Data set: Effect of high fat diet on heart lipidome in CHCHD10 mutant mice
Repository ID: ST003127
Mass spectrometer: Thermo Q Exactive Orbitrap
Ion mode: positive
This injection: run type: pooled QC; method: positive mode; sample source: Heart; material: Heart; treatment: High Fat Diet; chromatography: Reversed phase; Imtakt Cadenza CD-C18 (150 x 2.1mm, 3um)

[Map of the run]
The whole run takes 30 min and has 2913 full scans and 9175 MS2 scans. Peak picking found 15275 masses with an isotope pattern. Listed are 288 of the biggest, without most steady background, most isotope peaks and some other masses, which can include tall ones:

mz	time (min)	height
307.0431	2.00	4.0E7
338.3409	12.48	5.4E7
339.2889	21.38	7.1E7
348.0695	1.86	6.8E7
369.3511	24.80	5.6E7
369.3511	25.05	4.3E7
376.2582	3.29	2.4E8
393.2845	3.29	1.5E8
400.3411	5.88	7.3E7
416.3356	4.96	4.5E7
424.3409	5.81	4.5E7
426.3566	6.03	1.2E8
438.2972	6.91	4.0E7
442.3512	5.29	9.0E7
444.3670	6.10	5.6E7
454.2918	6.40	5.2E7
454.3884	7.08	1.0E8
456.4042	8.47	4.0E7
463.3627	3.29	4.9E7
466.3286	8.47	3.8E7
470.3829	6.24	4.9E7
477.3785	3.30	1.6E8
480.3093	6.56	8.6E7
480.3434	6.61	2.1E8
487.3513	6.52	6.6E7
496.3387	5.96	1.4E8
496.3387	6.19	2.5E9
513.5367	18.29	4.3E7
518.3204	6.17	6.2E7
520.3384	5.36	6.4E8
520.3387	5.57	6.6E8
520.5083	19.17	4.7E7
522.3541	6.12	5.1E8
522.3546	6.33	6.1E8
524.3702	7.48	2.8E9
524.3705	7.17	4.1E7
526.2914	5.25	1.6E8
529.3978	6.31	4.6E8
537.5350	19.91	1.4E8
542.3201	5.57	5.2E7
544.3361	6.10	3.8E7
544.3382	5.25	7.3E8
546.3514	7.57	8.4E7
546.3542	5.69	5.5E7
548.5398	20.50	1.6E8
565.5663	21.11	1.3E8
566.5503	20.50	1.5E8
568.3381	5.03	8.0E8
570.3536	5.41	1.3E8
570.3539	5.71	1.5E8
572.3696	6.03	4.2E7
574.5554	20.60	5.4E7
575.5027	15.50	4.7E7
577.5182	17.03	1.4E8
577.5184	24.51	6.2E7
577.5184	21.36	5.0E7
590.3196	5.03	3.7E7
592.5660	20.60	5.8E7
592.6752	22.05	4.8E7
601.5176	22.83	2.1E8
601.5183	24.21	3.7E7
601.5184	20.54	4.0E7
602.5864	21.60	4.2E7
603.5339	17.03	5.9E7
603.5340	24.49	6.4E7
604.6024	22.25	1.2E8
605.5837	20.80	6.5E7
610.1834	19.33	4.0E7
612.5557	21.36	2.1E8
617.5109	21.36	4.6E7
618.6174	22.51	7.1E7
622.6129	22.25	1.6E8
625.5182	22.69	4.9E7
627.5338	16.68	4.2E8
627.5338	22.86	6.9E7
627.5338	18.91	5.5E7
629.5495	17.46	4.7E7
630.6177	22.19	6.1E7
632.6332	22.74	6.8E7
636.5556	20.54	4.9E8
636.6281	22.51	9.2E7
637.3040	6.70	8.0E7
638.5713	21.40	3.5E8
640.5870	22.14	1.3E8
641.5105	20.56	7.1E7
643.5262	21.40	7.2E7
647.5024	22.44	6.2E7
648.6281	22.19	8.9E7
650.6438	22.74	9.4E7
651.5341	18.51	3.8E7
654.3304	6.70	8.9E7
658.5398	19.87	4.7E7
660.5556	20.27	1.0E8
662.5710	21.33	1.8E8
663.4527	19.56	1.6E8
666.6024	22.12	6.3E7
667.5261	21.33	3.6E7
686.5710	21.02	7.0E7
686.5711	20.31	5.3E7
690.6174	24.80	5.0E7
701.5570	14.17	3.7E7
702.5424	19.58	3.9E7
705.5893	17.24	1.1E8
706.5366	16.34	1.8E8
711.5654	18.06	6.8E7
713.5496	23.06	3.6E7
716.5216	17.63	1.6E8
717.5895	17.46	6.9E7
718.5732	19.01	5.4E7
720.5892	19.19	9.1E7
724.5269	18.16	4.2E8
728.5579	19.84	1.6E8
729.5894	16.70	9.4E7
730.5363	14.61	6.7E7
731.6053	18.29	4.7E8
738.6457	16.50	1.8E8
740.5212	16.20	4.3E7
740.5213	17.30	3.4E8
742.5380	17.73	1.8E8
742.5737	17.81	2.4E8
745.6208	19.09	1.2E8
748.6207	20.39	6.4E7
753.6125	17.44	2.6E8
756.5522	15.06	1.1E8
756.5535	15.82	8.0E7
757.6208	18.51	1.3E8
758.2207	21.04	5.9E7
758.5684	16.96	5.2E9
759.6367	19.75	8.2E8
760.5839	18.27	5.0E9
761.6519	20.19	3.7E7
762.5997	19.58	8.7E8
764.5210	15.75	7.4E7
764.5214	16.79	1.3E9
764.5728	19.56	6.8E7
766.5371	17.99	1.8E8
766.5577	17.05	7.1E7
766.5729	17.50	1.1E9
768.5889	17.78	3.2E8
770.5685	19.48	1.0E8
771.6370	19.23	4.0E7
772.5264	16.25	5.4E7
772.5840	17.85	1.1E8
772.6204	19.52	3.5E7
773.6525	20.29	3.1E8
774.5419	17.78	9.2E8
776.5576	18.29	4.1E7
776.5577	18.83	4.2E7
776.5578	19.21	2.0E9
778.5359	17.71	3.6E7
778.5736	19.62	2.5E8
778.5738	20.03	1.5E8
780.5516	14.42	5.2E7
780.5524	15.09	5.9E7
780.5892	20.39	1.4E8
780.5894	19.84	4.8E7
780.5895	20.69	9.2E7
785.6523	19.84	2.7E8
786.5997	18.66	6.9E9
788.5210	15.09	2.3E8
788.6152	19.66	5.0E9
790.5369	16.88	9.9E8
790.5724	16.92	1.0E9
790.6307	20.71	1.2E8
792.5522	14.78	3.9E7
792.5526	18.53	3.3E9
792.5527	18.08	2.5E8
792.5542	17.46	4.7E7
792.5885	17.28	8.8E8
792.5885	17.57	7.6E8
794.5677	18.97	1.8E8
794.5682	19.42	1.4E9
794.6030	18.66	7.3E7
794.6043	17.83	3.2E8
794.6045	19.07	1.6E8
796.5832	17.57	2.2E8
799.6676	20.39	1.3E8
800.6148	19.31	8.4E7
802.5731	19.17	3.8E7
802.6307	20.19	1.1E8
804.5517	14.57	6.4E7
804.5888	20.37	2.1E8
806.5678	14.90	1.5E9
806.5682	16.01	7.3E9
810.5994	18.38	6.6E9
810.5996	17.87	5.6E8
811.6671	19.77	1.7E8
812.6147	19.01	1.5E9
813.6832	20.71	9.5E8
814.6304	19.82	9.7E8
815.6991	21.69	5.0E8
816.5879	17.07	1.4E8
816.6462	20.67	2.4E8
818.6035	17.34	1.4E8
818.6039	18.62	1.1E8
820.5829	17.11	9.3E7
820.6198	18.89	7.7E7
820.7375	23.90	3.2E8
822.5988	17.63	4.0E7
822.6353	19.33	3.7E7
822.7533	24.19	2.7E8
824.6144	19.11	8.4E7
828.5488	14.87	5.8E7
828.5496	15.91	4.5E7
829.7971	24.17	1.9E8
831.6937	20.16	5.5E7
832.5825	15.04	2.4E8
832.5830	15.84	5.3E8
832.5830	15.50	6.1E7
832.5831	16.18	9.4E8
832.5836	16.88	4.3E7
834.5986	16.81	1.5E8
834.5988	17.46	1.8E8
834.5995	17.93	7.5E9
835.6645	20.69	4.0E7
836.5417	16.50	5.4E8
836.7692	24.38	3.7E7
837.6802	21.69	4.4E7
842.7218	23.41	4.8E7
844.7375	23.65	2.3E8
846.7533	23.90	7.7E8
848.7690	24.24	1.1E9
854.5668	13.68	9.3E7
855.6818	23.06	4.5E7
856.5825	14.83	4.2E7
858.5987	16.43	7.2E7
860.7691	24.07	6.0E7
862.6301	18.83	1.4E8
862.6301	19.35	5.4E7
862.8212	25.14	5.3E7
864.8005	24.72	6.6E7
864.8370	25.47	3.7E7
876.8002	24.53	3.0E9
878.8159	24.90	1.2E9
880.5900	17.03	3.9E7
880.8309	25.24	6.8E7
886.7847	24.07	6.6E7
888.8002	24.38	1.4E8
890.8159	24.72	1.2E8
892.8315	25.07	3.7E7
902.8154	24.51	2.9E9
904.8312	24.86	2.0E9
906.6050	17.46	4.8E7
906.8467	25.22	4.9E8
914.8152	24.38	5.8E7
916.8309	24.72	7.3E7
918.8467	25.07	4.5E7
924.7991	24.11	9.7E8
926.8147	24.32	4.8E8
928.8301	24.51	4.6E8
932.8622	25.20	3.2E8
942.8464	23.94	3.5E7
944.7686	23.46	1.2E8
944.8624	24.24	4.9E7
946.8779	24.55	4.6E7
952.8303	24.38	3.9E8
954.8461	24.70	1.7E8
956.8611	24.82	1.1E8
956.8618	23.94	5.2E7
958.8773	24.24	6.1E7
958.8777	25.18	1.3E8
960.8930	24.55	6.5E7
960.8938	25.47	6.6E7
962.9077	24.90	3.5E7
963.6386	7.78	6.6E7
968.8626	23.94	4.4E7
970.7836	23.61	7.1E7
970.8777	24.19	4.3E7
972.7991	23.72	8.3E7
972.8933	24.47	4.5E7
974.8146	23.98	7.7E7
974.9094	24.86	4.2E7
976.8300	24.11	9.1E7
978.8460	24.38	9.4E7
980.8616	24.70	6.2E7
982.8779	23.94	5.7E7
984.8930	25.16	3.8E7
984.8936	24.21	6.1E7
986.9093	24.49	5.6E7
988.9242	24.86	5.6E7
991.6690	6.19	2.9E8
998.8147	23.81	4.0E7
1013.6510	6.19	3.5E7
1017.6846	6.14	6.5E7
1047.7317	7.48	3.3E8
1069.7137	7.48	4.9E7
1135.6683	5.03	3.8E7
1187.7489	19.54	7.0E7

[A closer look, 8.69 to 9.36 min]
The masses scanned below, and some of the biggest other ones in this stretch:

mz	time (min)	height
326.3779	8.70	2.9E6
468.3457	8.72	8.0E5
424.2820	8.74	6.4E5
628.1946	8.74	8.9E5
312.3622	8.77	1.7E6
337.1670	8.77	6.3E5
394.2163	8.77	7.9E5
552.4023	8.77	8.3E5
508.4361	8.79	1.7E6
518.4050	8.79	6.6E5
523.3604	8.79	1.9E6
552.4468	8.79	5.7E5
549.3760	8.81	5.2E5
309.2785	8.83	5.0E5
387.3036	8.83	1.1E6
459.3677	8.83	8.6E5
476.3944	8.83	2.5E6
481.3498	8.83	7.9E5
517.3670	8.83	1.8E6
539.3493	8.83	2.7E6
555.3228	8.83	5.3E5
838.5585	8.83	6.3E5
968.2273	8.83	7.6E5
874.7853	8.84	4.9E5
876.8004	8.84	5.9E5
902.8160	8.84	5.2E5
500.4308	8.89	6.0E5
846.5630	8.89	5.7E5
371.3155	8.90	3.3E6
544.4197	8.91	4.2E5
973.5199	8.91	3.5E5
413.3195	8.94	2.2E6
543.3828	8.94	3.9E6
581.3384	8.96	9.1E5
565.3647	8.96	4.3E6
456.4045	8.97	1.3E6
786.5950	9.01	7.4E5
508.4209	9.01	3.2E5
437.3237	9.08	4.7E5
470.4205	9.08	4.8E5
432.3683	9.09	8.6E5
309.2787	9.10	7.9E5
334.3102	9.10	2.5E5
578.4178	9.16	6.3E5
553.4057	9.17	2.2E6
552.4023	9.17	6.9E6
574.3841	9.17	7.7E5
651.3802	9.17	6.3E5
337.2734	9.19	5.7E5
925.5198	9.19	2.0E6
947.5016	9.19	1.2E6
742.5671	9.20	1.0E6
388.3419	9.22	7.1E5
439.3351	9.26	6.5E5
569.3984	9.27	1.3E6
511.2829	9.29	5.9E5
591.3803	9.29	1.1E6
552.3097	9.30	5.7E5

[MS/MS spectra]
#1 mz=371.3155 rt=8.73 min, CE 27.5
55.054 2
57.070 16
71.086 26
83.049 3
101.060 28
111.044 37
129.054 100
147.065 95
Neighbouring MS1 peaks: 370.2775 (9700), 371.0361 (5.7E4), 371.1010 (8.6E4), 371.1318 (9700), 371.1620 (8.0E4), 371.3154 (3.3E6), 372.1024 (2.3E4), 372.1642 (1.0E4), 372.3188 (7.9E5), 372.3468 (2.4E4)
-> Fragment formulas: 147.065 C6H11O4+, 129.054 C6H9O3+. Neutral formula C22H42O4 ([M+H]+); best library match Di(2-ethylhexyl) adipate, SMILES O(CC(CC)CCCC)C(=O)CCCCC(=O)OCC(CC)CCCC.

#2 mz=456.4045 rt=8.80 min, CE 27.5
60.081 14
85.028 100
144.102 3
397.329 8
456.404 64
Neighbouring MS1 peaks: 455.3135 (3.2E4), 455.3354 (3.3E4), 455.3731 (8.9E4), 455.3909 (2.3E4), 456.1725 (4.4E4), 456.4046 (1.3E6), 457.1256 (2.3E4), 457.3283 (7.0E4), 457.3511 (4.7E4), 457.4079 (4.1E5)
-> Assigned ions: 85.028 C4H5O2+, 60.081 C3H10N+. Lipid: CAR 20:0 (C27H53NO4, [M+H]+). Branching and the place of the chain on the backbone are not determined.

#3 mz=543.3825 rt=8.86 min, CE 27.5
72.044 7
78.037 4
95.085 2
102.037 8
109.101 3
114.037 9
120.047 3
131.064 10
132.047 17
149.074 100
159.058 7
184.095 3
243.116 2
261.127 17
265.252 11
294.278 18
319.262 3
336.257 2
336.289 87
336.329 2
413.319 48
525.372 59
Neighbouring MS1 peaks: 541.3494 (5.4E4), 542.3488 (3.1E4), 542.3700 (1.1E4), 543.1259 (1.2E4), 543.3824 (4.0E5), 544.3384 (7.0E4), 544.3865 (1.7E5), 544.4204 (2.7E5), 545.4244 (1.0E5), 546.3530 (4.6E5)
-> Peaks explained: 525.372 C29H53N2O4S+, 413.319 C23H45N2O2S+, 336.289 C21H38NO2+, 149.074 C5H13N2OS+. C29H55N2O5S+; most likely C29H54N2O5S as [M+H]+. No structure assigned. (p = 0.92). Likely class: Fatty Acyls.
Ranked candidates for C29H54N2O5S [M+H]+: CCCCCCCCC=CCCCCCCCC(=O)SCCNC(=O)CCNC(=O)C(O)C(C)(C)CO (in silico) 17%; not listed 83%

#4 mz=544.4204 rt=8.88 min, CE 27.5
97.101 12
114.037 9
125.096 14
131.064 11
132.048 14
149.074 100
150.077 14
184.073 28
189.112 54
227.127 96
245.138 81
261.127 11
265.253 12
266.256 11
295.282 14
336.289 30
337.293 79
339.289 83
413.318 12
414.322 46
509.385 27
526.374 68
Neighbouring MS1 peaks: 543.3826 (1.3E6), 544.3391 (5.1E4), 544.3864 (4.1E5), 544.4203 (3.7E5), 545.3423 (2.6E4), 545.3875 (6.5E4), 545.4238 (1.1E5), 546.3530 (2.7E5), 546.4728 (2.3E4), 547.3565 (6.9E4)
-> Ion formula C30H58NO7+; adduct and structure open. A better scan would help confirm this. (p = 0.96) The spectrum may be mixed.

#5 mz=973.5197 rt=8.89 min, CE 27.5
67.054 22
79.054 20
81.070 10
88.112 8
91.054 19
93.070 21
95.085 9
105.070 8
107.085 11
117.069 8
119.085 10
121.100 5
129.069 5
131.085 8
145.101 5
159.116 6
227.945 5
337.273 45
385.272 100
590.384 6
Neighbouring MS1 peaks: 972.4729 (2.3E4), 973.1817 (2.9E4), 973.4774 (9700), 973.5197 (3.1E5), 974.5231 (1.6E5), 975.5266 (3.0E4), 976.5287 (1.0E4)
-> Small ions: 107.085 C8H11+, 93.070 C7H9+, 91.054 C7H7+, 79.054 C6H7+, 67.054 C5H7+. Commonly read as 91.054 (benzyl or tropylium), though other structures fit.

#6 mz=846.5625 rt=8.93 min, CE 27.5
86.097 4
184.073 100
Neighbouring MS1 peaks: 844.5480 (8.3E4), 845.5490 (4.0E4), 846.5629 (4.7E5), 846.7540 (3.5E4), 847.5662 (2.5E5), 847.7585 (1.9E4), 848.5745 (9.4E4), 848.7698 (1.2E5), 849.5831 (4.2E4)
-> Likely the lipid PC 40:8;O (C48H80NO9P, [M+H]+). (p = 0.72)

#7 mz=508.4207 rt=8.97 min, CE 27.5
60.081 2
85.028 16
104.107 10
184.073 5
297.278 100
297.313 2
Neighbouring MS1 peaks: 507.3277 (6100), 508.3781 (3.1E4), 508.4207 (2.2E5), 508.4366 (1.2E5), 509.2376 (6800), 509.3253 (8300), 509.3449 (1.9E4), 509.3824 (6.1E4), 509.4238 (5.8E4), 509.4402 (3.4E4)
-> Small ions: 104.107 C5H14NO+, 85.028 C4H5O2+. Commonly read as 85.028 (the acylcarnitine marker), though other structures fit. Ranked ion formulas (unconfirmed): C27H58NO7+ 0.25.

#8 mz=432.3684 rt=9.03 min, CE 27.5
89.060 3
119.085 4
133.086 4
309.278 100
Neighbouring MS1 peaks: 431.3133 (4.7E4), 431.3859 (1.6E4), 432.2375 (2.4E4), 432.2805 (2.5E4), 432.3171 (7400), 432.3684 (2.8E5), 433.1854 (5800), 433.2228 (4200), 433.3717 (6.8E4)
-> Ion formula probably C24H50NO5+. A better scan would help confirm this. Much of the strong signal is not assigned to this ion.

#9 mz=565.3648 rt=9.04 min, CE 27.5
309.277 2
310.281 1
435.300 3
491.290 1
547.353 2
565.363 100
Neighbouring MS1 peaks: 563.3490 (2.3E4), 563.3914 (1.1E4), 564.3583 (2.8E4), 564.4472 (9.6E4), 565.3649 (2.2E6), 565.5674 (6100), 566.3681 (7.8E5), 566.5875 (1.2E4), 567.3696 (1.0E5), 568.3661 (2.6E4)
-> Appears at about the same time as scan 3, and together they fit one molecule, C29H54N2O5S, as [M+H]+ there and [M+Na]+ here. That would make the ion C29H54N2NaO5S+.

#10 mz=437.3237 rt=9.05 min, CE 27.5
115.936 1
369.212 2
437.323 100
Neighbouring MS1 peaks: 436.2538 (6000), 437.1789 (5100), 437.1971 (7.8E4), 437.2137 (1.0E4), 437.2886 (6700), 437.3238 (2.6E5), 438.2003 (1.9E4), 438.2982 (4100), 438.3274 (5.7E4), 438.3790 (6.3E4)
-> Ion formula probably C24H46NaO5+. This ion alone may not settle the call.

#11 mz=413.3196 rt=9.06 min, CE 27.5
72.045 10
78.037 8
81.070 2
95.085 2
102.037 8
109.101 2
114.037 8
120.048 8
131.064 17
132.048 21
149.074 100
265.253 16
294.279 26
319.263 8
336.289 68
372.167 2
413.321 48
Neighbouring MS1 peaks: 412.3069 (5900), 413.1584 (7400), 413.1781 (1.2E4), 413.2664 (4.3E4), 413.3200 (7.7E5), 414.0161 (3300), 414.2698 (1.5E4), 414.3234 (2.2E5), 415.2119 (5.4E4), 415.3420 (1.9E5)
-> Comes out with scan 3, which has this ion among its fragments, so it may be a piece broken off in the ion source. Without that clue: Assigned product ions: 336.289 C21H38NO2+, 294.279 C19H36NO+, 149.074 C5H13N2OS+, 132.048 C5H10NOS+. C23H45N2O2S+; most likely C23H44N2O2S as [M+H]+. No structure assigned. (p = 0.89).
Ranked candidates for C23H44N2O2S [M+H]+: CCCCCCCCC=CCCCCCCCC(=O)NCCC(=O)NCCS (in silico) 18%; not listed 82%

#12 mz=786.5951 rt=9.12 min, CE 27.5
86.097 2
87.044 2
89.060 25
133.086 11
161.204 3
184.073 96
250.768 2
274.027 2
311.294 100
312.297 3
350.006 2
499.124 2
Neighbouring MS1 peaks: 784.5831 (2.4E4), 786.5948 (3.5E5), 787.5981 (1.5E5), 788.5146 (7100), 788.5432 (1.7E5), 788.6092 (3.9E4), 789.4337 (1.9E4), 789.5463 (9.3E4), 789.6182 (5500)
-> Small ions: 133.086 C6H13O3+, 89.060 C4H9O2+. Commonly read as 89.060 (polyethylene glycol unit), though other structures fit.

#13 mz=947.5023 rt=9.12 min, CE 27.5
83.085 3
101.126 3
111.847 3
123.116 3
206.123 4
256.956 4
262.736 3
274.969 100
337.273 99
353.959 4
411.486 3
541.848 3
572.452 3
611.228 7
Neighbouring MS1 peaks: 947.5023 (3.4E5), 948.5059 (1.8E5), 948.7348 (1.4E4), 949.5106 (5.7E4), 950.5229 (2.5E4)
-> Fragment formulas: 337.273 C21H37O3+, 274.969 C3H10NaO9P2+. [M+Na]+ of C45H82O15P2; a weak lead is CCCCCC=CCC=CCCCCCCCC(=O)OCC(O)COP(=O)(O)OCC(O)COP(=O)(O)OCC(O)COC(=O)CCCCCCCC=CCC=CCCCCC or something close to it. (p = 0.64)

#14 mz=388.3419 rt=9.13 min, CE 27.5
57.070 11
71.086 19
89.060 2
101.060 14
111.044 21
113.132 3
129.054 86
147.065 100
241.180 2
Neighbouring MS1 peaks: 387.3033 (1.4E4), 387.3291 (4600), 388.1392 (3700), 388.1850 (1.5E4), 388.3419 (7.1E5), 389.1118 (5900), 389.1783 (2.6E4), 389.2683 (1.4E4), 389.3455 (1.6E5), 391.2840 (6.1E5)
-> Ion formula C22H46NO4+; adduct and structure open. (p = 1.00)

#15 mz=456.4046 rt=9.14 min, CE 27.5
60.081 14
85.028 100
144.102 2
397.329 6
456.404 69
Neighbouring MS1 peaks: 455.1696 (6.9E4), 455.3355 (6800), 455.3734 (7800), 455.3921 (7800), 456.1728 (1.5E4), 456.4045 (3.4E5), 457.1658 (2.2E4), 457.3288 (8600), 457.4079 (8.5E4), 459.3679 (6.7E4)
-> Assigned product ions: 85.028 C4H5O2+, 60.081 C3H10N+. CAR 20:0, C27H53NO4, [M+H]+; acylcarnitine by its class-specific fragments.

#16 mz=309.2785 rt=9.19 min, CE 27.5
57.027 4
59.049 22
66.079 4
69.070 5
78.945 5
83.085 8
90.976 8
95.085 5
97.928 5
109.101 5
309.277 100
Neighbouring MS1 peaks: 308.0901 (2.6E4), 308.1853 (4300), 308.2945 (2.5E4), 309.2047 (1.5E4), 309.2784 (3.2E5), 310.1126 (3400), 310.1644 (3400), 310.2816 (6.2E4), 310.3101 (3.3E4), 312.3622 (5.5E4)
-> Assigned ions: 83.085 C6H11+, 59.049 C3H7O+. Ion formula C20H37O2+; adduct and structure open. (p = 0.99)

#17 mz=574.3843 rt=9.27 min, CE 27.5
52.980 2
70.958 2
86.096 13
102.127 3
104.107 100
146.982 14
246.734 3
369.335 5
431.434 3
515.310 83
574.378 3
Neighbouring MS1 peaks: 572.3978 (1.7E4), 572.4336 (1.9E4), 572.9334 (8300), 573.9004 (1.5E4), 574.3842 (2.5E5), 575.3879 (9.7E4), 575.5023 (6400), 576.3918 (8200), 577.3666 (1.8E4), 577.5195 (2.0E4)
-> C28H58NNaO7P+; most likely C28H58NO7P as [M+Na]+. No structure assigned. (p = 0.99)

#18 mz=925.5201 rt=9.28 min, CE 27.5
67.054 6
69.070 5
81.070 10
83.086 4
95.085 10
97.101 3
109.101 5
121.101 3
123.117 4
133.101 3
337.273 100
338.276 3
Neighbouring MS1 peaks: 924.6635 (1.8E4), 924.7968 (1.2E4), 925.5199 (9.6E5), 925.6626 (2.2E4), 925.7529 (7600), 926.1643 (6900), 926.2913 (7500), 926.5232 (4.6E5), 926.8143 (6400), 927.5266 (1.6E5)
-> Elutes with scan 13, and the two masses fit one molecule, C45H82O15P2, as [M+Na]+ there and [M+H]+ here. Fragment formulas: 337.273 C21H37O3+, 95.085 C7H11+. [M+H]+ of C45H82O15P2; a weak lead is CCCCCC=CCC=CCCCCCCCC(=O)OCC(O)COP(=O)(O)OCC(O)COP(=O)(O)OCC(O)COC(=O)CCCCCCCC=CCC=CCCCCC or something close to it. (p = 0.67)

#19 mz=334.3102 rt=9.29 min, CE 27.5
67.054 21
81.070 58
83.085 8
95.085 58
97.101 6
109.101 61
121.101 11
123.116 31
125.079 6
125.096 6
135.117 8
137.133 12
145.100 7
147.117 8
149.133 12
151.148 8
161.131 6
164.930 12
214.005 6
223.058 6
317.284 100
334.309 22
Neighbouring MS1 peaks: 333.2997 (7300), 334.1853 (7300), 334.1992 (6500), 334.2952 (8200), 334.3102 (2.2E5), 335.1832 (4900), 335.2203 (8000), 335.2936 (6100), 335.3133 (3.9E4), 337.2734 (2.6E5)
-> Assigned product ions: 317.284 C22H37O+, 109.101 C8H13+, 95.085 C7H11+. Ion formula C22H40NO+; adduct and structure open. (p = 1.00)

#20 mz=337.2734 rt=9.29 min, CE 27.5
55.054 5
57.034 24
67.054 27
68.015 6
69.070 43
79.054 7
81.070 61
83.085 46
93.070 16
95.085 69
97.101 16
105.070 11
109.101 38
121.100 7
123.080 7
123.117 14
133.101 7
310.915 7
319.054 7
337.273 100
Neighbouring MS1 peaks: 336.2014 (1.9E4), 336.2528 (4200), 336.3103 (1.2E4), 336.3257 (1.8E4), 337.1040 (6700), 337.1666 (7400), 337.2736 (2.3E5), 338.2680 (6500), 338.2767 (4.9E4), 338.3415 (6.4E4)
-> Elutes with scan 13, whose fragments include this mass, so it may be a piece formed before the scan. From this scan alone: Fragments: 95.085 C7H11+, 81.070 C6H9+. Ion formula C21H37O3+; adduct and structure open. (p = 1.00)

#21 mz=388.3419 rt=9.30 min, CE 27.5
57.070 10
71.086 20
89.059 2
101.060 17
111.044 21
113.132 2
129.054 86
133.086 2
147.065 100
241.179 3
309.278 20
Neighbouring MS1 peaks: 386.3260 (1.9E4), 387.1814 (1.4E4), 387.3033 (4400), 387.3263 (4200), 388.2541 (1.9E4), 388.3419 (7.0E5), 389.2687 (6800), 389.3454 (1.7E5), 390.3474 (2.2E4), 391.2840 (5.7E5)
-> Assigned product ions: 147.065 C6H11O4+, 129.054 C6H9O3+, 111.044 C6H7O2+, 71.086 C5H11+. Ion formula C22H46NO4+; adduct and structure open. (p = 1.00)

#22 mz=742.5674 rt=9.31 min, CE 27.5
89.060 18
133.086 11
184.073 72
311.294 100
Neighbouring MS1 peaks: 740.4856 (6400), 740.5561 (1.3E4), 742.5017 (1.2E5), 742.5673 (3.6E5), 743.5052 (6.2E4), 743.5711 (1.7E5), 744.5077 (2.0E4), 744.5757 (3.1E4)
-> Small ions: 133.086 C6H13O3+, 89.060 C4H9O2+. Commonly read as 89.060 (polyethylene glycol unit), though other structures fit.

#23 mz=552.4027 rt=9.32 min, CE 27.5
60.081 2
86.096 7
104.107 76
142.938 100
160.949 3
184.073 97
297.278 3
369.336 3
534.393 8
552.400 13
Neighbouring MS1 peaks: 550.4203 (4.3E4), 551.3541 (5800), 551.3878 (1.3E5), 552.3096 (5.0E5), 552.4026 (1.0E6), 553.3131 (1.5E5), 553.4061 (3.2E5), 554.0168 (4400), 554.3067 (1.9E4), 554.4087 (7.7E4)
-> Elutes with scan 17, and together they fit one molecule, C28H58NO7P, as [M+Na]+ there and [M+H]+ here. lysophosphatidylcholine; LPC 20:0; C28H58NO7P; [M+H]+.

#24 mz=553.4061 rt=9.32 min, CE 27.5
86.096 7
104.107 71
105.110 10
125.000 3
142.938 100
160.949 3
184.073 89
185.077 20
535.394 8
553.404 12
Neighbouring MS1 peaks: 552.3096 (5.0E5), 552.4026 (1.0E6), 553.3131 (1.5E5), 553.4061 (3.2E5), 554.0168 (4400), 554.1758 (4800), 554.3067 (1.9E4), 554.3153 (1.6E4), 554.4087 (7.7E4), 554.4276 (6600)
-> Ion formula C28H59NO7P+; adduct and structure open. What was isolated is the M+1 isotope of that ion. (p = 0.97)

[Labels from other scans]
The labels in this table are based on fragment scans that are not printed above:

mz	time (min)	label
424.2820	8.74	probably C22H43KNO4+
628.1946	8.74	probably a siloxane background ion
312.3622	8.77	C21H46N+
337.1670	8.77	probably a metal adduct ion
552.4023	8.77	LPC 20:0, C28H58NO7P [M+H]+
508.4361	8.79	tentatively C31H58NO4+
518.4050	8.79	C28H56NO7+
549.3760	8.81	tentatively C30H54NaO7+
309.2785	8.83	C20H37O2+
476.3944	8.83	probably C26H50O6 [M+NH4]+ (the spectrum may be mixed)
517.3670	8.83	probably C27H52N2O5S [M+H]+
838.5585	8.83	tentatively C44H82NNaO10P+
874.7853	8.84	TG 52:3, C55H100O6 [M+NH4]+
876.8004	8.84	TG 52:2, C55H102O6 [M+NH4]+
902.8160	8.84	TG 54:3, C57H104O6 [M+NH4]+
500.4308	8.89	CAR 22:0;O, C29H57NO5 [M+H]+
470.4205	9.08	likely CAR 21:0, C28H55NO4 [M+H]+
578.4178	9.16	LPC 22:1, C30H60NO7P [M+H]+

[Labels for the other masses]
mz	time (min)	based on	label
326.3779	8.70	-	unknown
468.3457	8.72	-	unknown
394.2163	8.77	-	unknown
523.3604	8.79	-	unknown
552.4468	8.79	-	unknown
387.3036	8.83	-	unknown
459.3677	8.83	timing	probably [M+H]+ of the molecule that gives 476.3944 (C26H50O6)
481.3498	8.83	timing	probably [M+Na]+ of the molecule that gives 476.3944 (C26H50O6)
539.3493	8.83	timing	probably [M+Na]+ of the molecule that gives 517.3670 (C27H52N2O5S)
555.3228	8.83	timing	probably [M+K]+ of the molecule that gives 517.3670 (C27H52N2O5S)
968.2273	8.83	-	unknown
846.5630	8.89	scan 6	likely PC 40:8;O, C48H80NO9P [M+H]+
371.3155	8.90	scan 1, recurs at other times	putatively Di(2-ethylhexyl) adipate, C22H42O4 [M+H]+, usually a lab contaminant (perhaps background, or a peak's tail)
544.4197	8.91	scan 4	probably C30H58NO7+ (the spectrum may be mixed)
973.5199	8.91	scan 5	unknown
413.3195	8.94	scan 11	probably C23H44N2O2S [M+H]+
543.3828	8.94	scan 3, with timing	probably [M+H]+ of the molecule that gives 565.3647 (C29H54N2O5S)
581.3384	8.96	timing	probably [M+K]+ of the molecule that gives 565.3647 (C29H54N2O5S)
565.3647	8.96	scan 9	probably C29H54N2O5S [M+Na]+
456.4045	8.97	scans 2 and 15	CAR 20:0, C27H53NO4 [M+H]+
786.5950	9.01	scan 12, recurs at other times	unknown (perhaps background, or a peak's tail)
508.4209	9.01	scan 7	unknown
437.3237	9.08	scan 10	tentatively C24H46NaO5+
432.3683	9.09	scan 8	tentatively C24H50NO5+ (the spectrum may be mixed)
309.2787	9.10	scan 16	C20H37O2+
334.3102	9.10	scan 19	C22H40NO+
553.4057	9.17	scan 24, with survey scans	probably an isotope peak of 552.4023
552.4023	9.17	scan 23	LPC 20:0, C28H58NO7P [M+H]+
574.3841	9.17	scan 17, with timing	probably [M+Na]+ of the molecule that gives 552.4023 (LPC 20:0)
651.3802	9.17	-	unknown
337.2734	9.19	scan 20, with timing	C21H37O3+, probably an in-source fragment of the molecule that gives 925.5198 (C45H82O15P2)
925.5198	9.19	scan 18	tentatively CCCCCC=CCC=CCCCCCCCC(=O)OCC(O)COP(=O)(O)OCC(O)COP(=O)(O)OCC(O)COC(=O)CCCCCCCC=CCC=CCCCCC or an isomer, C45H82O15P2 [M+H]+
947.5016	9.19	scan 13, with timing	probably [M+Na]+ of the molecule that gives 925.5198 (C45H82O15P2)
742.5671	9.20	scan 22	unknown
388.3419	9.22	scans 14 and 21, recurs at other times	C22H46NO4+ (perhaps background, or a peak's tail)
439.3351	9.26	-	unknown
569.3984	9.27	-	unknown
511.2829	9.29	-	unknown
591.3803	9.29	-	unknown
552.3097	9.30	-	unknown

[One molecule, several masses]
- At 8.83 min, 3 masses probably come from one molecule, C26H50O6: 476.3944 [M+NH4]+, 459.3677 [M+H]+ and 481.3498 [M+Na]+.
- At 8.83 min, 3 masses probably come from one molecule, C27H52N2O5S: 517.3670 [M+H]+, 539.3493 [M+Na]+ and 555.3228 [M+K]+.
- At 8.96 min, 3 masses probably come from one molecule, C29H54N2O5S: 565.3647 [M+Na]+, 543.3828 [M+H]+ and 581.3384 [M+K]+.
- At 9.17 min, 2 masses probably come from one molecule, LPC 20:0 (C28H58NO7P): 552.4023 [M+H]+ and 574.3841 [M+Na]+.
- At 9.19 min, 3 masses probably come from one molecule, tentatively CCCCCC=CCC=CCCCCCCCC(=O)OCC(O)COP(=O)(O)OCC(O)COP(=O)(O)OCC(O)COC(=O)CCCCCCCC=CCC=CCCCCC or an isomer (C45H82O15P2): 925.5198 [M+H]+, 947.5016 [M+Na]+ and 337.2734 fragment.